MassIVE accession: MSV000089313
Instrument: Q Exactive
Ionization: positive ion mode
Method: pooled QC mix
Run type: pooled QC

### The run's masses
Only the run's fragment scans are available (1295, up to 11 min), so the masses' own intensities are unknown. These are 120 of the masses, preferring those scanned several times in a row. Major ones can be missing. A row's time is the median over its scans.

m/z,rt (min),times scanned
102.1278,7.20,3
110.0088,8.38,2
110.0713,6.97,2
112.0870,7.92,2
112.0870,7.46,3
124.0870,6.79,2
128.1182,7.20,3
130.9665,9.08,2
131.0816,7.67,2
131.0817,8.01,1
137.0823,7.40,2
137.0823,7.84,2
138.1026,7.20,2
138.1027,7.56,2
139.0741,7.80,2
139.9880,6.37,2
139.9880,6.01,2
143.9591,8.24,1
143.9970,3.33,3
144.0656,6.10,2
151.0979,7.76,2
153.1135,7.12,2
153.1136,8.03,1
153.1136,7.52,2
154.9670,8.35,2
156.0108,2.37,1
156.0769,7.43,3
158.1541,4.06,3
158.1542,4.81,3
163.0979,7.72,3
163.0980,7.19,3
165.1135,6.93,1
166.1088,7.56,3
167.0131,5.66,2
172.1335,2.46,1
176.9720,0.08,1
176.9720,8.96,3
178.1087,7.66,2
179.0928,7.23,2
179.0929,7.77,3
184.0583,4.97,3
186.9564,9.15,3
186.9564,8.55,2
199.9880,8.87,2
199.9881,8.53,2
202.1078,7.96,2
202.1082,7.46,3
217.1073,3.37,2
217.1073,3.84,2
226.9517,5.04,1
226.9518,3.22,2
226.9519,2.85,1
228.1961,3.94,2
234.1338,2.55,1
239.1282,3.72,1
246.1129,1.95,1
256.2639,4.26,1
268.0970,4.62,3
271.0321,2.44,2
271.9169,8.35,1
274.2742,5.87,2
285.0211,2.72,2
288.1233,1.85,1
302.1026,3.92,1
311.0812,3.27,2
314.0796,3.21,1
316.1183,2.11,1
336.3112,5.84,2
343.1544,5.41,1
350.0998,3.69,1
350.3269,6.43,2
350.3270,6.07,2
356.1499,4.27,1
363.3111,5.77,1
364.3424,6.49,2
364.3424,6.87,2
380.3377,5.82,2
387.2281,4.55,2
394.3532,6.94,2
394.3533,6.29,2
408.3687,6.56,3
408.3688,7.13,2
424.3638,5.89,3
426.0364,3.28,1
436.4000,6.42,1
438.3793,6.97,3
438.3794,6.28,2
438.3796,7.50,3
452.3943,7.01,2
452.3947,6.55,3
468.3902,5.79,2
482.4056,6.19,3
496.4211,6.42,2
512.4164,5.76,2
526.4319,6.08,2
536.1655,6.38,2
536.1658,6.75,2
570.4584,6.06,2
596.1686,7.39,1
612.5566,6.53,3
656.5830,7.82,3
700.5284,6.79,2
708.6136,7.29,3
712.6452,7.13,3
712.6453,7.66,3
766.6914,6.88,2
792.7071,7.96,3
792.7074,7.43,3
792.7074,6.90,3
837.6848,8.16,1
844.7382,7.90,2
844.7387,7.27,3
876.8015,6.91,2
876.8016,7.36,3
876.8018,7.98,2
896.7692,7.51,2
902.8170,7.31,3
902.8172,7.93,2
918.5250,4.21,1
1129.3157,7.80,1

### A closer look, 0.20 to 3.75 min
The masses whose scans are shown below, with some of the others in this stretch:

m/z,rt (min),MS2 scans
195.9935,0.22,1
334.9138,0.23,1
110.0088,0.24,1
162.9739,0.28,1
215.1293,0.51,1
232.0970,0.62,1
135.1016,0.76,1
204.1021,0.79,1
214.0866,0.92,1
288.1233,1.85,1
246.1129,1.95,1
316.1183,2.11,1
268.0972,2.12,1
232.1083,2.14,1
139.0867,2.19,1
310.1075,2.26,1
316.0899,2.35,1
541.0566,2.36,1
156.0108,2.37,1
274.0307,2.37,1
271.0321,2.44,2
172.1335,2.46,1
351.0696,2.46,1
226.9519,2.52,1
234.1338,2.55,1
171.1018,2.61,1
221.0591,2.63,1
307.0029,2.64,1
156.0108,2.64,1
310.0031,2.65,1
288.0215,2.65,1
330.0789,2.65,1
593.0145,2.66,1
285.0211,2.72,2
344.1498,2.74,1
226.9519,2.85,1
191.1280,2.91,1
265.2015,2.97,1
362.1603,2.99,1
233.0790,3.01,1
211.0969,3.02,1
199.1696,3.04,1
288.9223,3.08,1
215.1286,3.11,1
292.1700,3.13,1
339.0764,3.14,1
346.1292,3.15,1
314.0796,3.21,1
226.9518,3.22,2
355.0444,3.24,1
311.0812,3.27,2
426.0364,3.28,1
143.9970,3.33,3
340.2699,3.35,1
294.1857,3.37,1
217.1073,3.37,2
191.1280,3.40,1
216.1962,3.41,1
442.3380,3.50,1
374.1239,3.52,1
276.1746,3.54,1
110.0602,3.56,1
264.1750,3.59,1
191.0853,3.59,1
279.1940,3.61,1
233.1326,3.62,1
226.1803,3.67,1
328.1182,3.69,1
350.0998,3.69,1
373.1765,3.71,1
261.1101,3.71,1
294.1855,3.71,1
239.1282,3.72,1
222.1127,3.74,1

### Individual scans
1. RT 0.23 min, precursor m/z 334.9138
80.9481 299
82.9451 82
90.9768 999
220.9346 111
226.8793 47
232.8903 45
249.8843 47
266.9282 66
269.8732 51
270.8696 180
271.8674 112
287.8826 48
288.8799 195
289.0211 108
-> Likely inorganic or metal-containing ion. Estimated probability 0.80.

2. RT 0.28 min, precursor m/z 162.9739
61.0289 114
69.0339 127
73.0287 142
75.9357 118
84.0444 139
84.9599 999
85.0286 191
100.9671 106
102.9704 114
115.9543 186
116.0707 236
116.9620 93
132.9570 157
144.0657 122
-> Not annotated.

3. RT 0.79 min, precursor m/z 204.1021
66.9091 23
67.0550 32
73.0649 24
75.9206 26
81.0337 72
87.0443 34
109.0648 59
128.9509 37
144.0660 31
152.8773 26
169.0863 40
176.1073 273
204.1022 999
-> Ion C12H14NO2+, likely [M+H]+ of C12H13NO2; structure open. Estimated probability 0.79.
Peaks:
67.0550 = C5H7+ (loss of C7H7NO2)
73.0649 = C4H9O+ (loss of C8H5NO)
81.0337 = C5H5O+ (loss of C7H9NO)
87.0443 = C4H7O2+ (loss of C8H7N)
109.0648 = C7H9O+ (loss of C5H5NO)
176.1073 = C11H14NO+ (loss of CO)
204.1022 = C12H14NO2+ (precursor)

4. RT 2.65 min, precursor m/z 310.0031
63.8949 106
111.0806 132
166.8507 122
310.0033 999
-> Ion formula C10H10ClN3NaO3S+; adduct and structure open. Another ion of the same compound would help confirm this.

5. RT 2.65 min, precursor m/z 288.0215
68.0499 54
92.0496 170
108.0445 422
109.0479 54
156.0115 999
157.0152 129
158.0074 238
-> Tentatively Cc1onc(NS(=O)(=O)c2ccc(N)cc2)c1Cl (C10H10ClN3O3S, [M+H]+). Estimated probability 0.67.
Peaks:
68.0499 = C4H6N+
92.0496 = C6H6N+ (loss of C4H5ClN2O3S)
108.0445 = C6H6NO+ (loss of C4H5ClN2O2S)
156.0115 = C6H6NO2S+ (loss of C4H5ClN2O)
Structure candidates for C10H10ClN3O3S [M+H]+, most likely first:
Cc1onc(NS(=O)(=O)c2ccc(N)cc2)c1Cl, p=0.67
not listed, p=0.33

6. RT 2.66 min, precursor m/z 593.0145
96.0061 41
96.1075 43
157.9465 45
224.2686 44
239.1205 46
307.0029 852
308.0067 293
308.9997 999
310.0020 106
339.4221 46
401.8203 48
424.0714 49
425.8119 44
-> Ion formula probably C20H18Cl2N8NaO4S2+. What was isolated is the M+2 isotope of that ion. Estimated probability 0.58.

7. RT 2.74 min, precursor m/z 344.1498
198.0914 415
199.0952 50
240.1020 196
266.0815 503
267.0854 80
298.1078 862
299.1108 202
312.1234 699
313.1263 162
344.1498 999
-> Ion C19H22NO5+, likely [M+H]+ of C19H21NO5; structure open. Estimated probability 0.91.
Peaks:
198.0914 = C13H12NO+ (loss of C6H10O4)
240.1020 = C15H14NO2+ (loss of C4H8O3)
266.0815 = C16H12NO3+
298.1078 = C17H16NO4+ (loss of C2H6O)
312.1234 = C18H18NO4+ (loss of CH4O)
344.1498 = C19H22NO5+ (precursor)

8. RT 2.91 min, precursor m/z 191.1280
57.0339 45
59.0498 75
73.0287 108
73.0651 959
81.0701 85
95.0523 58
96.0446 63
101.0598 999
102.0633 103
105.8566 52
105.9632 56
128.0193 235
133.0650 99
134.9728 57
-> Ion C9H19O4+, likely [M+H]+ of C9H18O4; structure open. Estimated probability 0.93.
Peaks:
57.0339 = C3H5O+ (loss of C6H14O3)
59.0498 = C3H7O+ (loss of C6H12O3)
73.0287 = C3H5O2+ (loss of C6H14O2)
73.0651 = C4H9O+ (loss of C5H10O3)
81.0701 = C6H9+
101.0598 = C5H9O2+ (loss of C4H10O2)
Structure candidates for C9H18O4 [M+H]+, most likely first:
1-(1-methoxypropan-2-yloxy)propan-2-yl acetate, COCC(C)OCC(C)OC(C)=O, p=0.35
not listed, p=0.65

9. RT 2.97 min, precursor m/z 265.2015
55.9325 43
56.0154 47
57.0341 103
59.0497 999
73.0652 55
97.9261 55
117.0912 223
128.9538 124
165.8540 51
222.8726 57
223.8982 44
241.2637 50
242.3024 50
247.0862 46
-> Ion formula probably C13H29O5+. Another ion of the same compound would help confirm this. Estimated probability 0.87.
Peaks:
57.0341 = C3H5O+
59.0497 = C3H7O+
73.0652 = C4H9O+ (loss of C9H20O4)
117.0912 = C6H13O2+ (loss of C7H16O3)

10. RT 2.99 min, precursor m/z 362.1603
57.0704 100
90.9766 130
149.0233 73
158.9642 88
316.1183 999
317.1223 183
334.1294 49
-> Ion C19H24NO6+, likely [M+H]+ of C19H23NO6; structure open. Estimated probability 0.91.
Peaks:
57.0704 = C4H9+
149.0233 = C8H5O3+
316.1183 = C17H18NO5+ (loss of C2H6O)
334.1294 = C17H20NO6+ (loss of C2H4)

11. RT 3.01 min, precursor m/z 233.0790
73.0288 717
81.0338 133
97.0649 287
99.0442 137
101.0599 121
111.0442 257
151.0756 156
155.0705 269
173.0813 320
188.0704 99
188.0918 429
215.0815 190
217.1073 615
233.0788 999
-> Ion formula C11H14NaO4+; adduct and structure open. Another ion of the same compound would help confirm this. Estimated probability 0.91.
Peaks:
73.0288 = C3H5O2+ (loss of C8H9NaO2)
81.0338 = C5H5O+ (loss of C6H9NaO3)
97.0649 = C6H9O+ (loss of C5H5NaO3)
99.0442 = C5H7O2+ (loss of C6H7NaO2)
101.0599 = C5H9O2+ (loss of C6H5NaO2)
111.0442 = C6H7O2+ (loss of C5H7NaO2)
151.0756 = C9H11O2+ (loss of C2H3NaO2)
155.0705 = C8H11O3+ (loss of C3H3NaO)
173.0813 = C8H13O4+ (loss of C3HNa)
233.0788 = C11H14NaO4+ (precursor)

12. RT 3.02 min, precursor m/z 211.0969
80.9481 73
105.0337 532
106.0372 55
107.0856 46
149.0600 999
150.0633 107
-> Likely 2-(2-Hydroxyethoxy)ethyl benzoate, O=C(OCCOCCO)c1ccccc1 (C11H14O4, [M+H]+). Estimated probability 0.74.
Peaks:
105.0337 = C7H5O+ benzoyl
107.0856 = C8H11+ (loss of C3H4O4)
149.0600 = C9H9O2+ (loss of C2H6O2)
Structure candidates for C11H14O4 [M+H]+, most likely first:
2-(2-Hydroxyethoxy)ethyl benzoate, O=C(OCCOCCO)c1ccccc1, p=0.74
not listed, p=0.26

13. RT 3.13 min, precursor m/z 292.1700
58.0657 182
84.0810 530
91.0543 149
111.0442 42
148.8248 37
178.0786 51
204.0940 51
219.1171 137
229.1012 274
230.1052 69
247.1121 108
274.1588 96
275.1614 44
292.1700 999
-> Ion C20H22NO+, likely [M+H]+ of C20H21NO; structure open. Estimated probability 0.88. Likely class: Dibenzocycloheptenes.
Peaks:
58.0657 = C3H8N+
84.0810 = C5H10N+
91.0543 = C7H7+
219.1171 = C17H15+ (loss of C3H7NO)
229.1012 = C18H13+
247.1121 = C18H15O+ (loss of C2H7N)
274.1588 = C20H20N+ (loss of H2O)
292.1700 = C20H22NO+ (precursor)
Structure candidates for C20H21NO [M+H]+, most likely first:
CN(C)CCC=C1c2ccccc2C2OC2c2ccccc21, p=0.24
CN(C)CCC=C1c2ccccc2CC(=O)c2ccccc21 (in silico), p=0.14
not listed, p=0.62

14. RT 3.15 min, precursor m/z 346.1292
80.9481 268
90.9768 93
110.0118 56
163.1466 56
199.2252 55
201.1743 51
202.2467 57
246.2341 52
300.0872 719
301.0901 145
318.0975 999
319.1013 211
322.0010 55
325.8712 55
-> Mass differences fit C2H4 to 318.0975, C2H6O to 300.0872.

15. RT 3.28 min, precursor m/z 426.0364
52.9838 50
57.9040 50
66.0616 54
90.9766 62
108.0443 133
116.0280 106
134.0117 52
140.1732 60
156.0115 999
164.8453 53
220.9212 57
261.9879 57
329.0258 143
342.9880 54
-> Ion C15H16N5O4S3+, likely [M+H]+ of C15H15N5O4S3; structure open. This scan alone may not settle the call. Estimated probability 0.93.
Peaks:
108.0443 = C6H6NO+
116.0280 = C3H6N3S+
156.0115 = C6H6NO2S+
261.9879 = C6H8N5OS3+ (loss of C9H8O3)
329.0258 = C10H11N5O4S2+•
342.9880 = C12H11N2O4S3+ (loss of C3H5N3)
Structure candidates for C15H15N5O4S3 [M+H]+, most likely first:
Cc1nnc(NS(=O)(=O)c2ccc(NS(=O)(=O)c3ccc(N)cc3)cc2)s1 (in silico), p=0.20
not listed, p=0.80

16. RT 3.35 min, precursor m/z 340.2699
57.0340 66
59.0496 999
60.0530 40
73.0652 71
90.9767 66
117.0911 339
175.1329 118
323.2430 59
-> Ion C16H38NO6+, likely [M+NH4]+ of C16H34O6; structure open. Estimated probability 0.99.
Peaks:
57.0340 = C3H5O+
59.0496 = C3H7O+
73.0652 = C4H9O+
117.0911 = C6H13O2+
175.1329 = C9H19O3+
323.2430 = C16H35O6+ (loss of NH3)
Structure candidates for C16H34O6 [M+NH4]+, most likely first:
COCC(C)OCC(C)OCC(C)OCC(C)OCC(C)O, p=0.10
COC(C)COC(C)COC(C)COC(C)COC(C)CO, p=0.10
not listed, p=0.80

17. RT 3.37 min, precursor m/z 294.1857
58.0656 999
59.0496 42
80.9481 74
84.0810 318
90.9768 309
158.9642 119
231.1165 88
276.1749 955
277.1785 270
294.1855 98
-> Ion C20H24NO+, likely [M+H]+ of C20H23NO; structure open. Estimated probability 0.97.
Peaks:
58.0656 = C3H8N+
59.0496 = C3H7O+
84.0810 = C5H10N+
231.1165 = C18H15+
276.1749 = C20H22N+ (loss of H2O)
294.1855 = C20H24NO+ (precursor)

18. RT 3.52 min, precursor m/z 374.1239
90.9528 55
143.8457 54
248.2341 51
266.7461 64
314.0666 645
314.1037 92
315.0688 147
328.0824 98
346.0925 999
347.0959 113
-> Ion formula probably C19H20NO7+. Estimated probability 0.82.
Peaks:
314.0666 = C16H12NO6+ (loss of C3H8O)
328.0824 = C17H14NO6+ (loss of C2H6O)
346.0925 = C17H16NO7+ (loss of C2H4)

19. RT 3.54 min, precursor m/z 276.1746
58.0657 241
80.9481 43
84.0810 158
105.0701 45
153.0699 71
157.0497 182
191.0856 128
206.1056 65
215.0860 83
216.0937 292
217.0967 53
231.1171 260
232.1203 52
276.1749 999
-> Ion C20H22N+, likely [M+H]+ of C20H21N; structure open. Estimated probability 0.92.
Peaks:
58.0657 = C3H8N+
84.0810 = C5H10N+ (loss of C15H12)
105.0701 = C8H9+ (loss of C12H13N)
153.0699 = C12H9+ (loss of C8H13N)
191.0856 = C15H11+ (loss of C5H11N)
216.0937 = C17H12+•
231.1171 = C18H15+ (loss of C2H7N)
276.1749 = C20H22N+ (precursor)
Structure candidates for C20H21N [M+H]+, most likely first:
cyclobenzaprine, CN(C)CCC=C1c2ccccc2C=Cc2ccccc21, p=0.44
CN(C)CCC=C1C=c2ccccc2=Cc2ccccc21, p=0.06
not listed, p=0.50

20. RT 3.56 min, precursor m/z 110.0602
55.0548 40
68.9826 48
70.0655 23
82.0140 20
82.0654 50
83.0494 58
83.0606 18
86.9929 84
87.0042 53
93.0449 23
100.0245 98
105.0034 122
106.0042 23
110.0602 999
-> Ion formula probably C6H8NO+. This scan alone may not settle the call.

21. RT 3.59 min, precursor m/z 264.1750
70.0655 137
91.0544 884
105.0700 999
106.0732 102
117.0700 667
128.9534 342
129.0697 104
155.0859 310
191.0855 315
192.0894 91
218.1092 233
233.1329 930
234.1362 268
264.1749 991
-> Likely Nortriptyline, CNCCC=C1c2ccccc2CCc2ccccc21 (C19H21N, [M+H]+). Estimated probability 0.73.
Peaks:
70.0655 = C4H8N+ (loss of C15H14)
91.0544 = C7H7+ benzyl/tropylium
105.0700 = C8H9+ (loss of C11H13N)
117.0700 = C9H9+ (loss of C10H13N)
129.0697 = C10H9+ (loss of C9H13N)
155.0859 = C12H11+ (loss of C7H11N)
191.0855 = C15H11+ (loss of C4H11N)
218.1092 = C17H14+•
233.1329 = C18H17+ (loss of CH5N)
264.1749 = C19H22N+ (precursor)
Structure candidates for C19H21N [M+H]+, most likely first:
Nortriptyline, CNCCC=C1c2ccccc2CCc2ccccc21, p=0.73
not listed, p=0.27

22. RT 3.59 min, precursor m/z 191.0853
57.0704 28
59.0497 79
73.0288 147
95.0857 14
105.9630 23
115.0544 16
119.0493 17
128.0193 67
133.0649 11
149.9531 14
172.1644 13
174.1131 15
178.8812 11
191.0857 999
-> Ion formula C15H11+; adduct and structure open. Possibly formed in the source.

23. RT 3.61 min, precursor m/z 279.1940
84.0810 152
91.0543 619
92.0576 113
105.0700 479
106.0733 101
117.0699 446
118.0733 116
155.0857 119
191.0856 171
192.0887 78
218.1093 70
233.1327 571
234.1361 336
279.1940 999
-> Ion formula C20H24N+; adduct and structure open. What was isolated is the M+1 isotope of that ion. Estimated probability 0.92.

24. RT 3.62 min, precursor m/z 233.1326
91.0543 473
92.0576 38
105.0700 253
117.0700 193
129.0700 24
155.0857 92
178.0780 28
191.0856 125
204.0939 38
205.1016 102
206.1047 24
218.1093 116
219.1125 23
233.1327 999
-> Ion formula C18H17+; adduct and structure open. Estimated probability 1.00.
Peaks:
91.0543 = C7H7+ (loss of C11H10)
105.0700 = C8H9+ (loss of C10H8)
117.0700 = C9H9+ (loss of C9H8)
129.0700 = C10H9+ (loss of C8H8)
155.0857 = C12H11+ (loss of C6H6)
191.0856 = C15H11+ (loss of C3H6)
205.1016 = C16H13+ (loss of C2H4)
218.1093 = C17H14+•
233.1327 = C18H17+ (precursor)

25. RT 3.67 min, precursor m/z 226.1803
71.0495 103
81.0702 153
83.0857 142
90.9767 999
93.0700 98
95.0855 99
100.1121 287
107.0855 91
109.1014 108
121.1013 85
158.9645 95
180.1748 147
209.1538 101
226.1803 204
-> Ion formula probably C13H24NO2+. Estimated probability 0.88.
Peaks:
71.0495 = C4H7O+ (loss of C9H17NO)
81.0702 = C6H9+ (loss of C7H15NO2)
83.0857 = C6H11+ (loss of C7H13NO2)
93.0700 = C7H9+ (loss of C6H15NO2)
95.0855 = C7H11+ (loss of C6H13NO2)
100.1121 = C6H14N+ (loss of C7H10O2)
107.0855 = C8H11+ (loss of C5H13NO2)
109.1014 = C8H13+ (loss of C5H11NO2)
121.1013 = C9H13+ (loss of C4H11NO2)
180.1748 = C12H22N+ (loss of CH2O2)
209.1538 = C13H21O2+ (loss of NH3)
226.1803 = C13H24NO2+ (precursor)

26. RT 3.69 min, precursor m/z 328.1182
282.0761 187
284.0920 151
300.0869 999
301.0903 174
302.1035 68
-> Ion formula C18H18NO5+; adduct and structure open. Estimated probability 0.98.
Peaks:
282.0761 = C16H12NO4+ (loss of C2H6O)
284.0920 = C16H14NO4+ (loss of C2H4O)
300.0869 = C16H14NO5+ (loss of C2H4)
302.1035 = C16H16NO5+ (loss of C2H2)

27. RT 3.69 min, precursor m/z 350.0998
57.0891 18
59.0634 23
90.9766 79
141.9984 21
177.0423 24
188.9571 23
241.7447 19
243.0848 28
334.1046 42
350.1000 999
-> Ion formula C18H17NNaO5+; adduct and structure open. Another ion of the same compound would help confirm this.

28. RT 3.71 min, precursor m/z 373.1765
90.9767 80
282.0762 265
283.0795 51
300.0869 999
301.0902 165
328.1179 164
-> Mass differences fit C2H7N to 328.1179. Candidate ion formulas, none certain: C20H25N2O5+, score 0.40.

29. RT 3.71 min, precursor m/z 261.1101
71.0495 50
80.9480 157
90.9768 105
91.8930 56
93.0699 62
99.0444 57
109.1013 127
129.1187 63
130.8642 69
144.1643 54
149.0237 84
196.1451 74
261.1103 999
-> Ion formula C13H18NaO4+; adduct and structure open. Another ion of the same compound would help confirm this.

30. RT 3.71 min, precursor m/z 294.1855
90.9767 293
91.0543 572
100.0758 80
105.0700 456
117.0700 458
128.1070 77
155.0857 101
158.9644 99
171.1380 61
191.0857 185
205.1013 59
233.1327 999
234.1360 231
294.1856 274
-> Ion formula C20H24NO+; adduct and structure open. Estimated probability 1.00.
Peaks:
91.0543 = C7H7+
100.0758 = C5H10NO+ (loss of C15H14)
105.0700 = C8H9+ (loss of C12H15NO)
117.0700 = C9H9+ (loss of C11H15NO)
128.1070 = C7H14NO+ (loss of C13H10)
155.0857 = C12H11+ (loss of C8H13NO)
191.0857 = C15H11+ (loss of C5H13NO)
205.1013 = C16H13+ (loss of C4H11NO)
233.1327 = C18H17+ (loss of C2H7NO)
294.1856 = C20H24NO+ (precursor)

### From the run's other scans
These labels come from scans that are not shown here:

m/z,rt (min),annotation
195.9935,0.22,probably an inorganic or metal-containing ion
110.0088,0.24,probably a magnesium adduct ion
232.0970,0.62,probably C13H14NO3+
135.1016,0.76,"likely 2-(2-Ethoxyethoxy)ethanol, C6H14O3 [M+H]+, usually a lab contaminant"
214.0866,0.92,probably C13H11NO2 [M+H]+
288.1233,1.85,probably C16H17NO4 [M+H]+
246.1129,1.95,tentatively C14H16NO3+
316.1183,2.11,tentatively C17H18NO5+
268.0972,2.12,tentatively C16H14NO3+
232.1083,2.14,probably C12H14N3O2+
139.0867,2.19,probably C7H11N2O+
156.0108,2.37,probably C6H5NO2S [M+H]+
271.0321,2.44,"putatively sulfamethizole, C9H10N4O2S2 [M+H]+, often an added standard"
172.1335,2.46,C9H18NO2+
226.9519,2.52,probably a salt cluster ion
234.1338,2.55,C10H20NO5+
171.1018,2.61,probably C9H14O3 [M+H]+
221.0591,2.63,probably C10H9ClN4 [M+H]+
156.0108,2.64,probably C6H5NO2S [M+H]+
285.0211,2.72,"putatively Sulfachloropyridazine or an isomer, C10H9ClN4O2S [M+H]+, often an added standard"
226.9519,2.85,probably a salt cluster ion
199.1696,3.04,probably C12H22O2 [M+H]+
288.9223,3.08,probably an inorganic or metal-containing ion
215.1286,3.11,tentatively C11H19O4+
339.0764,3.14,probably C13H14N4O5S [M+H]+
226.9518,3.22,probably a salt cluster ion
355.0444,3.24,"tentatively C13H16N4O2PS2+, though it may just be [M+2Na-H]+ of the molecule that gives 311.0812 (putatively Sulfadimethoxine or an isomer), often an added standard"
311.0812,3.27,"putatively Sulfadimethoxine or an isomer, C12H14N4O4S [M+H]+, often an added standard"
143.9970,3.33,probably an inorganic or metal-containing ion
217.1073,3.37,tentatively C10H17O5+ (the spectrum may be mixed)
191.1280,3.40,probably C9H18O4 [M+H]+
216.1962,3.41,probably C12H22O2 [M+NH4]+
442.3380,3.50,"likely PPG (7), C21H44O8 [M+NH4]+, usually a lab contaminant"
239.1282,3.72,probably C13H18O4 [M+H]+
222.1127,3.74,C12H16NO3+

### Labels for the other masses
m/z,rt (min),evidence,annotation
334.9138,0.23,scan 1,probably an inorganic or metal-containing ion
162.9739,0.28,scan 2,unknown
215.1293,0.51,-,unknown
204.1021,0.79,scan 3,probably C12H13NO2 [M+H]+
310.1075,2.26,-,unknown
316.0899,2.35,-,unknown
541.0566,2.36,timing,"probably [2M+H]+ of the molecule that gives 271.0321 (putatively sulfamethizole), often an added standard"
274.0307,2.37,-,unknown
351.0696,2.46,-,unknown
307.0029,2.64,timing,"probably [M+Na]+ of the molecule that gives 285.0211 (putatively Sulfachloropyridazine or an isomer), often an added standard"
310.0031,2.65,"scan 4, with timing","probably [M+Na]+ of the molecule that gives 288.0215 (tentatively Cc1onc(NS(=O)(=O)c2ccc(N)cc2)c1Cl), often an added standard"
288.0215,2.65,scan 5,"tentatively Cc1onc(NS(=O)(=O)c2ccc(N)cc2)c1Cl, C10H10ClN3O3S [M+H]+, often an added standard"
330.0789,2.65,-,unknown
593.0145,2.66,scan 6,perhaps an isotope peak of C20H18Cl2N8NaO4S2+
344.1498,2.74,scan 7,probably C19H21NO5 [M+H]+
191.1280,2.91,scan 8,probably C9H18O4 [M+H]+
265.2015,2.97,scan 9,tentatively C13H29O5+
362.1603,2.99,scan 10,probably C19H23NO6 [M+H]+
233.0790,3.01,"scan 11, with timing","probably [M+Na]+ of the molecule that gives 211.0969 (likely 2-(2-Hydroxyethoxy)ethyl benzoate), usually a lab contaminant"
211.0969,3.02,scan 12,"likely 2-(2-Hydroxyethoxy)ethyl benzoate, C11H14O4 [M+H]+, usually a lab contaminant"
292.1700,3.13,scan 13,probably C20H21NO [M+H]+
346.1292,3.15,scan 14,unknown
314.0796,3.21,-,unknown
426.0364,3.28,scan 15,probably C15H15N5O4S3 [M+H]+
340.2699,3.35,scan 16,probably C16H34O6 [M+NH4]+
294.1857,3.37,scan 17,probably C20H23NO [M+H]+
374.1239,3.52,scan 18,tentatively C19H20NO7+
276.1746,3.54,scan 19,probably C20H21N [M+H]+
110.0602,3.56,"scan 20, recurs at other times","tentatively C6H8NO+ (perhaps background, or a peak's tail)"
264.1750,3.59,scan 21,"likely Nortriptyline, C19H21N [M+H]+"
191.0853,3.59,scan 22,probably C15H11+
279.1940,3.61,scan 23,perhaps an isotope peak of C20H24N+
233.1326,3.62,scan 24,C18H17+
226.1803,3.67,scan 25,tentatively C13H24NO2+
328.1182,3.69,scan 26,C18H18NO5+
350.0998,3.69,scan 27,probably C18H17NNaO5+
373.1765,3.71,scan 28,unknown
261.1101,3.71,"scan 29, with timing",probably [M+Na]+ of the molecule that gives 239.1282 (C13H18O4)
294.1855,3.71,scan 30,C20H24NO+

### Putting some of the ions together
- At 2.44 min, 2 masses probably come from one molecule, putatively sulfamethizole (C9H10N4O2S2), often an added standard: 271.0321 [M+H]+ and 541.0566 [2M+H]+.
- At 2.65 min, 2 masses probably come from one molecule, tentatively Cc1onc(NS(=O)(=O)c2ccc(N)cc2)c1Cl (C10H10ClN3O3S), often an added standard: 288.0215 [M+H]+ and 310.0031 [M+Na]+.
- At 2.72 min, 2 masses probably come from one molecule, putatively Sulfachloropyridazine or an isomer (C10H9ClN4O2S), often an added standard: 285.0211 [M+H]+ and 307.0029 [M+Na]+.
- At 3.02 min, 2 masses probably come from one molecule, likely 2-(2-Hydroxyethoxy)ethyl benzoate (C11H14O4), usually a lab contaminant: 211.0969 [M+H]+ and 233.0790 [M+Na]+.
- At 3.72 min, 2 masses probably come from one molecule, C13H18O4: 239.1282 [M+H]+ and 261.1101 [M+Na]+.